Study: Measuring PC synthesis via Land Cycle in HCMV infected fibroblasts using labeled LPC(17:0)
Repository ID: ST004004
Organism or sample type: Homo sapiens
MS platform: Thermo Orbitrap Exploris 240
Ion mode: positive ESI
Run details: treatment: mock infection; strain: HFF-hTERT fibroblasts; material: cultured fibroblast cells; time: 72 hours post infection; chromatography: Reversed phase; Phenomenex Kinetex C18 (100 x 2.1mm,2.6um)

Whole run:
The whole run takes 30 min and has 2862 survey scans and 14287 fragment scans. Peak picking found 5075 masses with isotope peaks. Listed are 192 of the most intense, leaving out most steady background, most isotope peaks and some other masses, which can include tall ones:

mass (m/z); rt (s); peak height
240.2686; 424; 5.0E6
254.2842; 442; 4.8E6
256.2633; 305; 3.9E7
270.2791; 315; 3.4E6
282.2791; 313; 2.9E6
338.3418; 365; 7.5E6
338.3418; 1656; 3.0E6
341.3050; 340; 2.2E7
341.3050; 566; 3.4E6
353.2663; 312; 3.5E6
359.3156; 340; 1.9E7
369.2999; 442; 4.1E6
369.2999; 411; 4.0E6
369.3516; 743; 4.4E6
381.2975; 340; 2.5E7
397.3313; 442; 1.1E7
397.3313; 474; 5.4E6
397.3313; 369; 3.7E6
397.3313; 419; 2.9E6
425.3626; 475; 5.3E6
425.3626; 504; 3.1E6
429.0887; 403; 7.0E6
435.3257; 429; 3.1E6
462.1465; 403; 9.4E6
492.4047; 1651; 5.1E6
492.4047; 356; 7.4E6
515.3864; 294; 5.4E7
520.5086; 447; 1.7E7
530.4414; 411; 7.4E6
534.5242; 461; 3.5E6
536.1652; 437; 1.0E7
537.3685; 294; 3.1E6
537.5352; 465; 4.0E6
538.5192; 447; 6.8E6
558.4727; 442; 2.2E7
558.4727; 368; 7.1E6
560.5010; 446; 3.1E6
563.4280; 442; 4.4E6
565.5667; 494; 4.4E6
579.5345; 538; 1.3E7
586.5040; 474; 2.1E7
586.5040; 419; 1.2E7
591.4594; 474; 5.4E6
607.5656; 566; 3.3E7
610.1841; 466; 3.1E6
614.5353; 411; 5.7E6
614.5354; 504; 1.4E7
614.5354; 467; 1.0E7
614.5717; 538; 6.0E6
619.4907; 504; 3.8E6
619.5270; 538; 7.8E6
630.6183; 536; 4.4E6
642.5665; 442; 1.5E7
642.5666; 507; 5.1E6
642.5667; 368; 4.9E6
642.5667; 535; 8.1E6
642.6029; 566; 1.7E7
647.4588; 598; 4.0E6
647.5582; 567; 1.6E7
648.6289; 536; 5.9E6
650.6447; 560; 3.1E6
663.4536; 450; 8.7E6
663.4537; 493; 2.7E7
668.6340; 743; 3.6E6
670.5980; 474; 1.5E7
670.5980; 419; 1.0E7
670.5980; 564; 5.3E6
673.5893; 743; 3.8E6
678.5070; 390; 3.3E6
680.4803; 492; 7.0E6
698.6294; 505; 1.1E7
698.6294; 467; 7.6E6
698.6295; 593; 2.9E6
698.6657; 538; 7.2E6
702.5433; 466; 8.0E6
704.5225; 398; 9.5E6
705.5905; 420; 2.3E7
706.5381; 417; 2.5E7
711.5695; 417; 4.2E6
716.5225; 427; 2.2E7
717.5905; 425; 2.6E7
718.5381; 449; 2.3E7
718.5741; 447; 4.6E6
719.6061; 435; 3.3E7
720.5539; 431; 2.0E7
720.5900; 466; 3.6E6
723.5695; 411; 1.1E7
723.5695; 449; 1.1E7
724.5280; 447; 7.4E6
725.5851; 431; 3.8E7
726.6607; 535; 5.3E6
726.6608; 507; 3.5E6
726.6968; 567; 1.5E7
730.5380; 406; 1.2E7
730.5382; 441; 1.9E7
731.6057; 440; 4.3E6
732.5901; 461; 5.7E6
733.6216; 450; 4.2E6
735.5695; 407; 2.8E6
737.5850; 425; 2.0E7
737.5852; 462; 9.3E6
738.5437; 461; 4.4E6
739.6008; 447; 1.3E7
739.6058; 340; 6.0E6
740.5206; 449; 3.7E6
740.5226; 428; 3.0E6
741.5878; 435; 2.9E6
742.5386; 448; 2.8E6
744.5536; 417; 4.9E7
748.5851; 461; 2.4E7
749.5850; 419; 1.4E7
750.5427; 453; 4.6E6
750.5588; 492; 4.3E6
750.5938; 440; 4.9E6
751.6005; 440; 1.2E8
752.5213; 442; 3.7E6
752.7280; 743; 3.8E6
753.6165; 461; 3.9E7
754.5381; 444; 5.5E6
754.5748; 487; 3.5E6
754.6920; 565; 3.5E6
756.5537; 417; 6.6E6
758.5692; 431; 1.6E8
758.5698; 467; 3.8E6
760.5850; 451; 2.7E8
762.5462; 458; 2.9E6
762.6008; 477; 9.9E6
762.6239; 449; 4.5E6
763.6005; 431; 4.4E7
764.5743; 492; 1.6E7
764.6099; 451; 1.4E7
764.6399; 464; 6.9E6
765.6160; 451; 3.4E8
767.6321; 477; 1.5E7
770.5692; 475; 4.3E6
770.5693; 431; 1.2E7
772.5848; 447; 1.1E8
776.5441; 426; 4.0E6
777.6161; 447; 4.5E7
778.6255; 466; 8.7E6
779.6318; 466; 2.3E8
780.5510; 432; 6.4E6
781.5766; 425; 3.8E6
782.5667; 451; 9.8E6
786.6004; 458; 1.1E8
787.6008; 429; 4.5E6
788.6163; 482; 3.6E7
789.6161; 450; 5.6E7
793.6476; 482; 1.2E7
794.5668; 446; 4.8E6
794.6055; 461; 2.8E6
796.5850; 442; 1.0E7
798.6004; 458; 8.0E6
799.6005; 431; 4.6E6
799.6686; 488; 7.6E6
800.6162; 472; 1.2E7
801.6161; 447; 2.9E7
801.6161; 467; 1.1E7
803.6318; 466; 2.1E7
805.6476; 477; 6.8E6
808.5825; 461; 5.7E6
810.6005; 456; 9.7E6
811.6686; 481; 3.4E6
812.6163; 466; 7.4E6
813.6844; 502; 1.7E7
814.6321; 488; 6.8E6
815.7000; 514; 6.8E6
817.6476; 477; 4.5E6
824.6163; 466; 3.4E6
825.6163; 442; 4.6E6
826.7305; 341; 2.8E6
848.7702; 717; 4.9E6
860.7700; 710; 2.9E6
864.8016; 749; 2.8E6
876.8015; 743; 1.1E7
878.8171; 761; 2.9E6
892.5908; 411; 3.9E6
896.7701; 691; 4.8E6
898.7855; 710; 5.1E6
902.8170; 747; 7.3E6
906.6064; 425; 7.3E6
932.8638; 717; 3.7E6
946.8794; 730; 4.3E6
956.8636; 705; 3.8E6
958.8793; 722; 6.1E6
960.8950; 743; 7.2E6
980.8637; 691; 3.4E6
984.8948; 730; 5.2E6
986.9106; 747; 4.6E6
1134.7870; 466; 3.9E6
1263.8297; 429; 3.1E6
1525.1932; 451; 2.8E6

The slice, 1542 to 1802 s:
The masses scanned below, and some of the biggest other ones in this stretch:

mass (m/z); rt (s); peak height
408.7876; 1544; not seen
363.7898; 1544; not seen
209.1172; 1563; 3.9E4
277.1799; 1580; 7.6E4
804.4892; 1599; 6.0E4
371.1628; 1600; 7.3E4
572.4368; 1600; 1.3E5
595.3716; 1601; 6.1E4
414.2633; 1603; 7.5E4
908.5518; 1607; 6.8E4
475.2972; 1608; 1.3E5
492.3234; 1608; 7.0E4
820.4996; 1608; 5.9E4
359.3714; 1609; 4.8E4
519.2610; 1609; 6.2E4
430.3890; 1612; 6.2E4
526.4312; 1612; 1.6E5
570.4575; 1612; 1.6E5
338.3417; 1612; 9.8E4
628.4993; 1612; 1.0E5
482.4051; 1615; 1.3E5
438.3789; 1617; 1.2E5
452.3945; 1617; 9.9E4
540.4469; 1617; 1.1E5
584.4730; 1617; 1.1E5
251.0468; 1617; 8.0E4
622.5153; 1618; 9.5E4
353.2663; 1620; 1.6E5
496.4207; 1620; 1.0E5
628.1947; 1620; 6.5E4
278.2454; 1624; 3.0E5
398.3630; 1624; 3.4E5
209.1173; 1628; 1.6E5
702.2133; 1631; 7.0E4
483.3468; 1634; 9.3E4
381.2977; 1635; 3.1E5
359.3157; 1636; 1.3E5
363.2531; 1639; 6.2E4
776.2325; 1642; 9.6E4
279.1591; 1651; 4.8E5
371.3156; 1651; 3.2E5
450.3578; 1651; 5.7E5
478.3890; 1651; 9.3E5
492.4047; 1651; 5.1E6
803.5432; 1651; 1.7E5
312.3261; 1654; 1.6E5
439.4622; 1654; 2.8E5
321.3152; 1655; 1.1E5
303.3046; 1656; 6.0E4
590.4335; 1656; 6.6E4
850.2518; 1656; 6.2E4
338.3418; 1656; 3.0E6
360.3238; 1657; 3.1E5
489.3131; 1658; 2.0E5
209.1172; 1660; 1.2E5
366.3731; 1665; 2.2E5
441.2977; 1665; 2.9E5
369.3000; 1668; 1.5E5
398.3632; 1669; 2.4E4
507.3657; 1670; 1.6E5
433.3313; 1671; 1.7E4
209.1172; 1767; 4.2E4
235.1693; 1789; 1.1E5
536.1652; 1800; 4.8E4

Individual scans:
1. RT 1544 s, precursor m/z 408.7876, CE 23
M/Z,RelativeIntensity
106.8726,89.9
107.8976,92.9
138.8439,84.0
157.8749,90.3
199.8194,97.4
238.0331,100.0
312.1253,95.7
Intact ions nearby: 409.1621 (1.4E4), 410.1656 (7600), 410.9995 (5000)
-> Likely inorganic or metal-containing ion. Estimated probability 0.65.

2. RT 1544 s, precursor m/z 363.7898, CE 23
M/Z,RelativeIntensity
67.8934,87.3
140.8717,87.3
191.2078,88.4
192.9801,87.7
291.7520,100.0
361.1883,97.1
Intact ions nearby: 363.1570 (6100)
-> Likely inorganic or metal-containing ion. Estimated probability 0.65.

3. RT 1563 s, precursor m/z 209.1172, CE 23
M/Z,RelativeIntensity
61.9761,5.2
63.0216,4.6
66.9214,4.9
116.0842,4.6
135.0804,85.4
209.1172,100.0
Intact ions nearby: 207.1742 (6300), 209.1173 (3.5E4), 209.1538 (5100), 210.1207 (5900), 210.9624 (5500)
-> Composition C12H17O3+; not identified further. Estimated probability 0.99.
Assigned peaks:
209.1172: C12H17O3+ (precursor)
135.0804: C9H11O+ loss of C3H6O2

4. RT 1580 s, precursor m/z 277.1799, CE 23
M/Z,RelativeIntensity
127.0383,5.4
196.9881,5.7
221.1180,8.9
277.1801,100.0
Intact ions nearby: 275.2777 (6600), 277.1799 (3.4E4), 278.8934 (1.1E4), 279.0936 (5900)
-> Composition C17H25O3+; not identified further. Estimated probability 0.90.
Assigned peaks:
277.1801: C17H25O3+ (precursor)
221.1180: C13H17O3+ loss of C4H8
127.0383: C6H7O3+ loss of C11H18

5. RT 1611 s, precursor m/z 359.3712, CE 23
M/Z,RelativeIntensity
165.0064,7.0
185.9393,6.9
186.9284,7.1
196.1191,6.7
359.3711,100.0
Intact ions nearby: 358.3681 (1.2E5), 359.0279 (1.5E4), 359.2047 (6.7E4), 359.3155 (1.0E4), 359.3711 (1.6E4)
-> Ion formula probably C22H48NO2+. What was isolated is the M+1 isotope of that ion. The spectrum may be mixed.

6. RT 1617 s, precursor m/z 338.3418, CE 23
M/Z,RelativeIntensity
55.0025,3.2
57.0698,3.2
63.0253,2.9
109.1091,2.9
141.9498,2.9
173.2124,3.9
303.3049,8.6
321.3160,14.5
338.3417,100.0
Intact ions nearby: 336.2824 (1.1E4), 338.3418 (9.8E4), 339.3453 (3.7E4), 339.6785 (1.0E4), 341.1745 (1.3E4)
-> Composition C22H44NO+; not identified further. Estimated probability 0.99.
Assigned peaks:
338.3417: C22H44NO+ (precursor)
321.3160: C22H41O+ loss of NH3
303.3049: C22H39+ loss of H2O + NH3
57.0698: C4H9+

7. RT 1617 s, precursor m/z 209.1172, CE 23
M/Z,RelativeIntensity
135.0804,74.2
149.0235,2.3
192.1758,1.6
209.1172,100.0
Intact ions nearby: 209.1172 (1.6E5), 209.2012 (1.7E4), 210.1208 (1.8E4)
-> Composition C12H17O3+; not identified further. Estimated probability 0.99.
Assigned peaks:
209.1172: C12H17O3+ (precursor)
135.0804: C9H11O+ loss of C3H6O2

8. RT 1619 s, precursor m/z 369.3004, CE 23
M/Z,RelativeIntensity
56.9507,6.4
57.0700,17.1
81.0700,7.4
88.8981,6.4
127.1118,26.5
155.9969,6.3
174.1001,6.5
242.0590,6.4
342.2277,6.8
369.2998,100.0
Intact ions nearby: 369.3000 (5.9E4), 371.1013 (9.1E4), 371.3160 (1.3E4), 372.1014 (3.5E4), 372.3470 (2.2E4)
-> Ion formula probably C22H41O4+.
Assigned peaks:
369.2998: C22H41O4+ (precursor)
127.1118: C8H15O+
81.0700: C6H9+
57.0700: C4H9+

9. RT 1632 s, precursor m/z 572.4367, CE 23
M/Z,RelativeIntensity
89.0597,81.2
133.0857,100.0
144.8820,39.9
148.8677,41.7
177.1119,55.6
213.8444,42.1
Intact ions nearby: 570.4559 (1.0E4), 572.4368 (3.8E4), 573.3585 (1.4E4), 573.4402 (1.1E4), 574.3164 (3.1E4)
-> Likely formula C28H58O10 ([M+NH4]+, ion C28H62NO10+). Estimated probability 0.91. Class: Organooxygen compounds.
Assigned peaks:
177.1119: C8H17O4+
133.0857: C6H13O3+
89.0597: C4H9O2+
Possible structures for C28H58O10 [M+NH4]+ (probability):
CCCCCCCCCCOCCOCCOCCOCCOCCOCCOCCOCCOCCO, p=0.08
CCCCCCC(CCC)OCCOCCOCCOCCOCCOCCOCCOCCOCCO, p=0.05
CCCCCCCCC(C)OCCOCCOCCOCCOCCOCCOCCOCCOCCO (in silico), p=0.04
other, p=0.83

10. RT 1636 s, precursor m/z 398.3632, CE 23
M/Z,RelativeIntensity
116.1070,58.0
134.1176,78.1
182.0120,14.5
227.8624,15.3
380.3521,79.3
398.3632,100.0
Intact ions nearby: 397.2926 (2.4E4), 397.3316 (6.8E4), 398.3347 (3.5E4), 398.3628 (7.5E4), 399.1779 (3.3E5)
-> Composition C24H48NO3+; not identified further. Estimated probability 0.98.
Assigned peaks:
398.3632: C24H48NO3+ (precursor)
380.3521: C24H46NO2+ loss of H2O
134.1176: C6H16NO2+
116.1070: C6H14NO+

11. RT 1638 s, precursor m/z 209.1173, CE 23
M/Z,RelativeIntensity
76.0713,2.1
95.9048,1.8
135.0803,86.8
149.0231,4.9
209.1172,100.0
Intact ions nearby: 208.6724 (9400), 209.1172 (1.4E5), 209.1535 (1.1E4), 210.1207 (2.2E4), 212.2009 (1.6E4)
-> Composition C12H17O3+; not identified further. Estimated probability 0.97.
Assigned peaks:
209.1172: C12H17O3+ (precursor)
135.0803: C9H11O+ loss of C3H6O2

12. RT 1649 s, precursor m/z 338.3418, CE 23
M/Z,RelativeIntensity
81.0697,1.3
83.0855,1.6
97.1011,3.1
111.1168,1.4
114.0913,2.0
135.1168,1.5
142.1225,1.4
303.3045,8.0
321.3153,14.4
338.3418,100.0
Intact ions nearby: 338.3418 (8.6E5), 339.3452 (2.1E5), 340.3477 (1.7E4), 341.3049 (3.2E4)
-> Likely formula C22H43NO ([M+H]+, ion C22H44NO+). Estimated probability 1.00. Class: Fatty Acyls.
Assigned peaks:
338.3418: C22H44NO+ (precursor)
321.3153: C22H41O+ loss of NH3
303.3045: C22H39+ loss of H2O + NH3
142.1225: C8H16NO+ loss of C14H28
135.1168: C10H15+
114.0913: C6H12NO+
111.1168: C8H15+
97.1011: C7H13+
83.0855: C6H11+
81.0697: C6H9+

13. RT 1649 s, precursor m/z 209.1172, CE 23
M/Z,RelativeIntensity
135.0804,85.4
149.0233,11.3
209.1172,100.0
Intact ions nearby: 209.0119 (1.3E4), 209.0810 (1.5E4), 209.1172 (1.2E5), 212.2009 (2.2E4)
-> Composition C12H17O3+; not identified further. Estimated probability 0.99.
Assigned peaks:
209.1172: C12H17O3+ (precursor)
135.0804: C9H11O+ loss of C3H6O2

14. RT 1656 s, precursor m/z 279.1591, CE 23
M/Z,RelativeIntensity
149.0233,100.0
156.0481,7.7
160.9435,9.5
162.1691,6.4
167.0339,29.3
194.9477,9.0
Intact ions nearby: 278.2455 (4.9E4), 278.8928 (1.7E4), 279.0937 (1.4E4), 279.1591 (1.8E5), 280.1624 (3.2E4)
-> Likely formula C16H22O4 ([M+H]+, ion C16H23O4+). Estimated probability 0.95. Class: Benzene and substituted derivatives.
Assigned peaks:
167.0339: C8H7O4+ loss of C8H16
149.0233: C8H5O3+ loss of C8H18O
Possible structures for C16H22O4 [M+H]+ (probability):
Octyl hydrogen phthalate, CCCCCCCCOC(=O)c1ccccc1C(=O)O, p=0.23
Diisobutyl phthalate, CC(C)COC(=O)c1ccccc1C(=O)OCC(C)C, p=0.05
Dibutyl phthalate, CCCCOC(=O)c1ccccc1C(=O)OCCCC, p=0.04
other, p=0.68

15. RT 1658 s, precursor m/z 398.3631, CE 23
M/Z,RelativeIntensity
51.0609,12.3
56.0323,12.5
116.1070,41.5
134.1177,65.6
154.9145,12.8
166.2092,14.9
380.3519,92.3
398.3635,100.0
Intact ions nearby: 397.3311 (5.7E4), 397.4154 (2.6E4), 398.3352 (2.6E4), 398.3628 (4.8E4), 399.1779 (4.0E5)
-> Likely formula C24H47NO3 ([M+H]+, ion C24H48NO3+). Estimated probability 0.86. Class: Fatty Acyls.
Assigned peaks:
398.3635: C24H48NO3+ (precursor)
380.3519: C24H46NO2+ loss of H2O
134.1177: C6H16NO2+
116.1070: C6H14NO+

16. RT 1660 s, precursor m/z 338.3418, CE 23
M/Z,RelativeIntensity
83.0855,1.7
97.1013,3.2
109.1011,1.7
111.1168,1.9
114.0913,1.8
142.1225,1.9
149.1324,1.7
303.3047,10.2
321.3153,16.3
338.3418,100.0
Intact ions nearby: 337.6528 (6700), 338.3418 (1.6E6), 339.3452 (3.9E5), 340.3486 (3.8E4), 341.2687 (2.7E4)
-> Likely formula C22H43NO ([M+H]+, ion C22H44NO+). Estimated probability 1.00. Class: Fatty Acyls.
Assigned peaks:
338.3418: C22H44NO+ (precursor)
321.3153: C22H41O+ loss of NH3
303.3047: C22H39+ loss of H2O + NH3
149.1324: C11H17+
142.1225: C8H16NO+ loss of C14H28
114.0913: C6H12NO+
111.1168: C8H15+
109.1011: C8H13+
97.1013: C7H13+
83.0855: C6H11+

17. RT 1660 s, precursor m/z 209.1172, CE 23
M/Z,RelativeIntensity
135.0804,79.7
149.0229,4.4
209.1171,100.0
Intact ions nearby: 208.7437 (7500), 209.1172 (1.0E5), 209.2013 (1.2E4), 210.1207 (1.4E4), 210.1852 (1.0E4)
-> Composition C12H17O3+; not identified further. Estimated probability 0.99.
Assigned peaks:
209.1171: C12H17O3+ (precursor)
135.0804: C9H11O+ loss of C3H6O2

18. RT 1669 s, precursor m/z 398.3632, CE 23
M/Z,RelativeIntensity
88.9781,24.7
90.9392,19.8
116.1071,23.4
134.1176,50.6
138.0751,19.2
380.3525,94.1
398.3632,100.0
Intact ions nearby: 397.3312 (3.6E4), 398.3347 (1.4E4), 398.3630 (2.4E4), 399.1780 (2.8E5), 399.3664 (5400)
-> Likely formula C24H47NO3 ([M+H]+, ion C24H48NO3+). Estimated probability 0.85. Class: Fatty Acyls.
Assigned peaks:
398.3632: C24H48NO3+ (precursor)
380.3525: C24H46NO2+ loss of H2O
134.1176: C6H16NO2+
116.1071: C6H14NO+

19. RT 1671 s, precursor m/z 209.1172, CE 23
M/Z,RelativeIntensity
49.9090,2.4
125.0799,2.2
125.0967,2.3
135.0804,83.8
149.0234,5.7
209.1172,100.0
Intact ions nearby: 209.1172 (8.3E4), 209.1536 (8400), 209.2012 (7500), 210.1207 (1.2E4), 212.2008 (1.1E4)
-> Composition C12H17O3+; not identified further. Estimated probability 0.99.
Assigned peaks:
209.1172: C12H17O3+ (precursor)
135.0804: C9H11O+ loss of C3H6O2

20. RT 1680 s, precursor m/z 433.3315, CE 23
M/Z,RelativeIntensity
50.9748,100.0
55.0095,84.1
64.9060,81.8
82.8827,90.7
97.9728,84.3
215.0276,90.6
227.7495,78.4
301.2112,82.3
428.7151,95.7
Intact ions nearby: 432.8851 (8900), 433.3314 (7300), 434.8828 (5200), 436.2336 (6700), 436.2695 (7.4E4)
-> Ion formula probably C27H45O4+. This ion alone may not settle the call. Some main peaks are unassigned, so the spectrum may be mixed. The spectrum may be mixed.

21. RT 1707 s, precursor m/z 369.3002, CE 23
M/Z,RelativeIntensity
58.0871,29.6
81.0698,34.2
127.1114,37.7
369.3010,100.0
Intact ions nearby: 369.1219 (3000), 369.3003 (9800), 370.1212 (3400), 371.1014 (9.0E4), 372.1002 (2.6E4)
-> Composition C22H41O4+; not identified further. Estimated probability 0.90.
Assigned peaks:
369.3010: C22H41O4+ (precursor)
127.1114: C8H15O+
81.0698: C6H9+
Possible structures for C22H40O4 [M+H]+ (probability):
[2-(2-ethylhexanoyloxy)cyclohexyl] 2-ethylhexanoate, CCCCC(CC)C(=O)OC1CCCCC1OC(=O)C(CC)CCCC, p=0.16
[(1R,2R)-2-octanoyloxycyclohexyl] octanoate, CCCCCCCC(=O)OC1CCCCC1OC(=O)CCCCCCC, p=0.07
(4-octanoyloxycyclohexyl) octanoate, CCCCCCCC(=O)OC1CCC(OC(=O)CCCCCCC)CC1, p=0.05
[3-(2-ethylhexanoyloxy)cyclohexyl] 2-ethylhexanoate, CCCCC(CC)C(=O)OC1CCCC(OC(=O)C(CC)CCCC)C1, p=0.05
[4-(2-ethylhexanoyloxy)cyclohexyl] 2-ethylhexanoate, CCCCC(CC)C(=O)OC1CCC(OC(=O)C(CC)CCCC)CC1, p=0.05
other, p=0.62

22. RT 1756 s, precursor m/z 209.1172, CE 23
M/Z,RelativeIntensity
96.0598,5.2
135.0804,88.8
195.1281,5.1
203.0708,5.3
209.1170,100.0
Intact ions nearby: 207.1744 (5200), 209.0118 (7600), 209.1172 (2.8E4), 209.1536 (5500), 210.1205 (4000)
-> Composition C12H17O3+; not identified further. Estimated probability 0.99.
Assigned peaks:
209.1170: C12H17O3+ (precursor)
135.0804: C9H11O+ loss of C3H6O2

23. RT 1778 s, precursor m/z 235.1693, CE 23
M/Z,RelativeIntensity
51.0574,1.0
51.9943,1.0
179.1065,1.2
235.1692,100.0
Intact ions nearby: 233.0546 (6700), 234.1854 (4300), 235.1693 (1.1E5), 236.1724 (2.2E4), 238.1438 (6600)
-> Composition C15H23O2+; not identified further. Estimated probability 0.93.
Assigned peaks:
235.1692: C15H23O2+ (precursor)
179.1065: C11H15O2+ loss of C4H8
51.9943: C3O+•

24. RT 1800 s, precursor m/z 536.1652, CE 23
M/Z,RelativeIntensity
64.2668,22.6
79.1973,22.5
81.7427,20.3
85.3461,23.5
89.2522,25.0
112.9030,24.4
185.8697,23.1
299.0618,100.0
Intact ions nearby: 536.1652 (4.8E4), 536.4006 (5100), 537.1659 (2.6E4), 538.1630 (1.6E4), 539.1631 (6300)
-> Likely siloxane background ion. A better scan would help confirm this. Estimated probability 0.93.

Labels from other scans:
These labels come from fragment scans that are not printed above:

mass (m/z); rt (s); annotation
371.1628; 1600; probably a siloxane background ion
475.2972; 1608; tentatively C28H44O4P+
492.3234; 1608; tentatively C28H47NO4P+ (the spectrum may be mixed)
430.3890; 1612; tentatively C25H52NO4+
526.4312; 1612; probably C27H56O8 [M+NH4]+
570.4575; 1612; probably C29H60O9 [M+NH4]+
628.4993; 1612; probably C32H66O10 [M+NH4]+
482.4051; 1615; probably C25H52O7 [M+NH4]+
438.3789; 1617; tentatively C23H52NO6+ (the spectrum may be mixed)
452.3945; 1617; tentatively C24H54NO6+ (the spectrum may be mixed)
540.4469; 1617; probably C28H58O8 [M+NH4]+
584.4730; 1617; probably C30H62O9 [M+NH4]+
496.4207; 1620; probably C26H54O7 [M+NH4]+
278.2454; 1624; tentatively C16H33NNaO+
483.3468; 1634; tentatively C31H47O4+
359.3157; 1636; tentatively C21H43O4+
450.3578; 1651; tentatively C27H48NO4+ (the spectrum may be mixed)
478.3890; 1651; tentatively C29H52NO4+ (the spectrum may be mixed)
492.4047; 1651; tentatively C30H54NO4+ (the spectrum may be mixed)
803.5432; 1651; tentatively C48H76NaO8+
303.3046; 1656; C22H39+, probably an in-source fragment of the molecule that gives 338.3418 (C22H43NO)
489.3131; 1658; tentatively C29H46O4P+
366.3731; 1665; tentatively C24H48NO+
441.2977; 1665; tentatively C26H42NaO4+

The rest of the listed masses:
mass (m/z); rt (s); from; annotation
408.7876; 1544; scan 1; probably an inorganic or metal-containing ion (not in the survey scan, so doubtful)
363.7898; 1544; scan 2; probably an inorganic or metal-containing ion (not in the survey scan, so doubtful)
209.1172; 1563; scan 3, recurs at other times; C12H17O3+ (perhaps background, or a peak's tail)
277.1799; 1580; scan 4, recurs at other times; C17H25O3+ (perhaps background, or a peak's tail)
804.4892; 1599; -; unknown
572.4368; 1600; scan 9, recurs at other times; probably C28H58O10 [M+NH4]+ (perhaps background, or a peak's tail)
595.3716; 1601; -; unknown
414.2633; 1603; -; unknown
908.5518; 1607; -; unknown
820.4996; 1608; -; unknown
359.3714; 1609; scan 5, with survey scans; probably an isotope peak of 358.3680
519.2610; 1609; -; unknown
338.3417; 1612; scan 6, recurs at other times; C22H44NO+ (perhaps background, or a peak's tail)
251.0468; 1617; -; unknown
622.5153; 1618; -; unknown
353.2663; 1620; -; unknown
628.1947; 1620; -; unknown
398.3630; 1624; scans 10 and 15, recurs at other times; probably C24H47NO3 [M+H]+ (perhaps background, or a peak's tail)
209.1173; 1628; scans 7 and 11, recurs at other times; C12H17O3+ (perhaps background, or a peak's tail)
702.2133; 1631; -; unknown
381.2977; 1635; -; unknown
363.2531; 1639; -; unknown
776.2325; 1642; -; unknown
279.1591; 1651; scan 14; probably C16H22O4 [M+H]+
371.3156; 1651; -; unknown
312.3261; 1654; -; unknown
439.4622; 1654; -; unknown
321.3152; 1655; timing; probably [M+H-NH3]+ of the molecule that gives 338.3418 (C22H43NO)
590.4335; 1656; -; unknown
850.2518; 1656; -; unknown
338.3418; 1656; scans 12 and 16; probably C22H43NO [M+H]+
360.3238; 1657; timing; probably [M+Na]+ of the molecule that gives 338.3418 (C22H43NO)
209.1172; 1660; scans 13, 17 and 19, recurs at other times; C12H17O3+ (perhaps background, or a peak's tail)
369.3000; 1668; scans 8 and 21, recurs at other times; tentatively C22H41O4+ (perhaps background, or a peak's tail)
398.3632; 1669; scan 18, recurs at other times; probably C24H47NO3 [M+H]+ (perhaps background, or a peak's tail)
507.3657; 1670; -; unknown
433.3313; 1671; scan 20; tentatively C27H45O4+ (the spectrum may be mixed)
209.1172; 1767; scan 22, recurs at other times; C12H17O3+ (perhaps background, or a peak's tail)
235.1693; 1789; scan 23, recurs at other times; C15H23O2+ (perhaps background, or a peak's tail)
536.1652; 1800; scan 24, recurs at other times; probably a siloxane background ion (perhaps background, or a peak's tail)

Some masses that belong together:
- At 1656 s, 4 masses probably come from one molecule, C22H43NO: 338.3418 [M+H]+, 360.3238 [M+Na]+, 321.3152 [M+H-NH3]+ and 303.3046 fragment.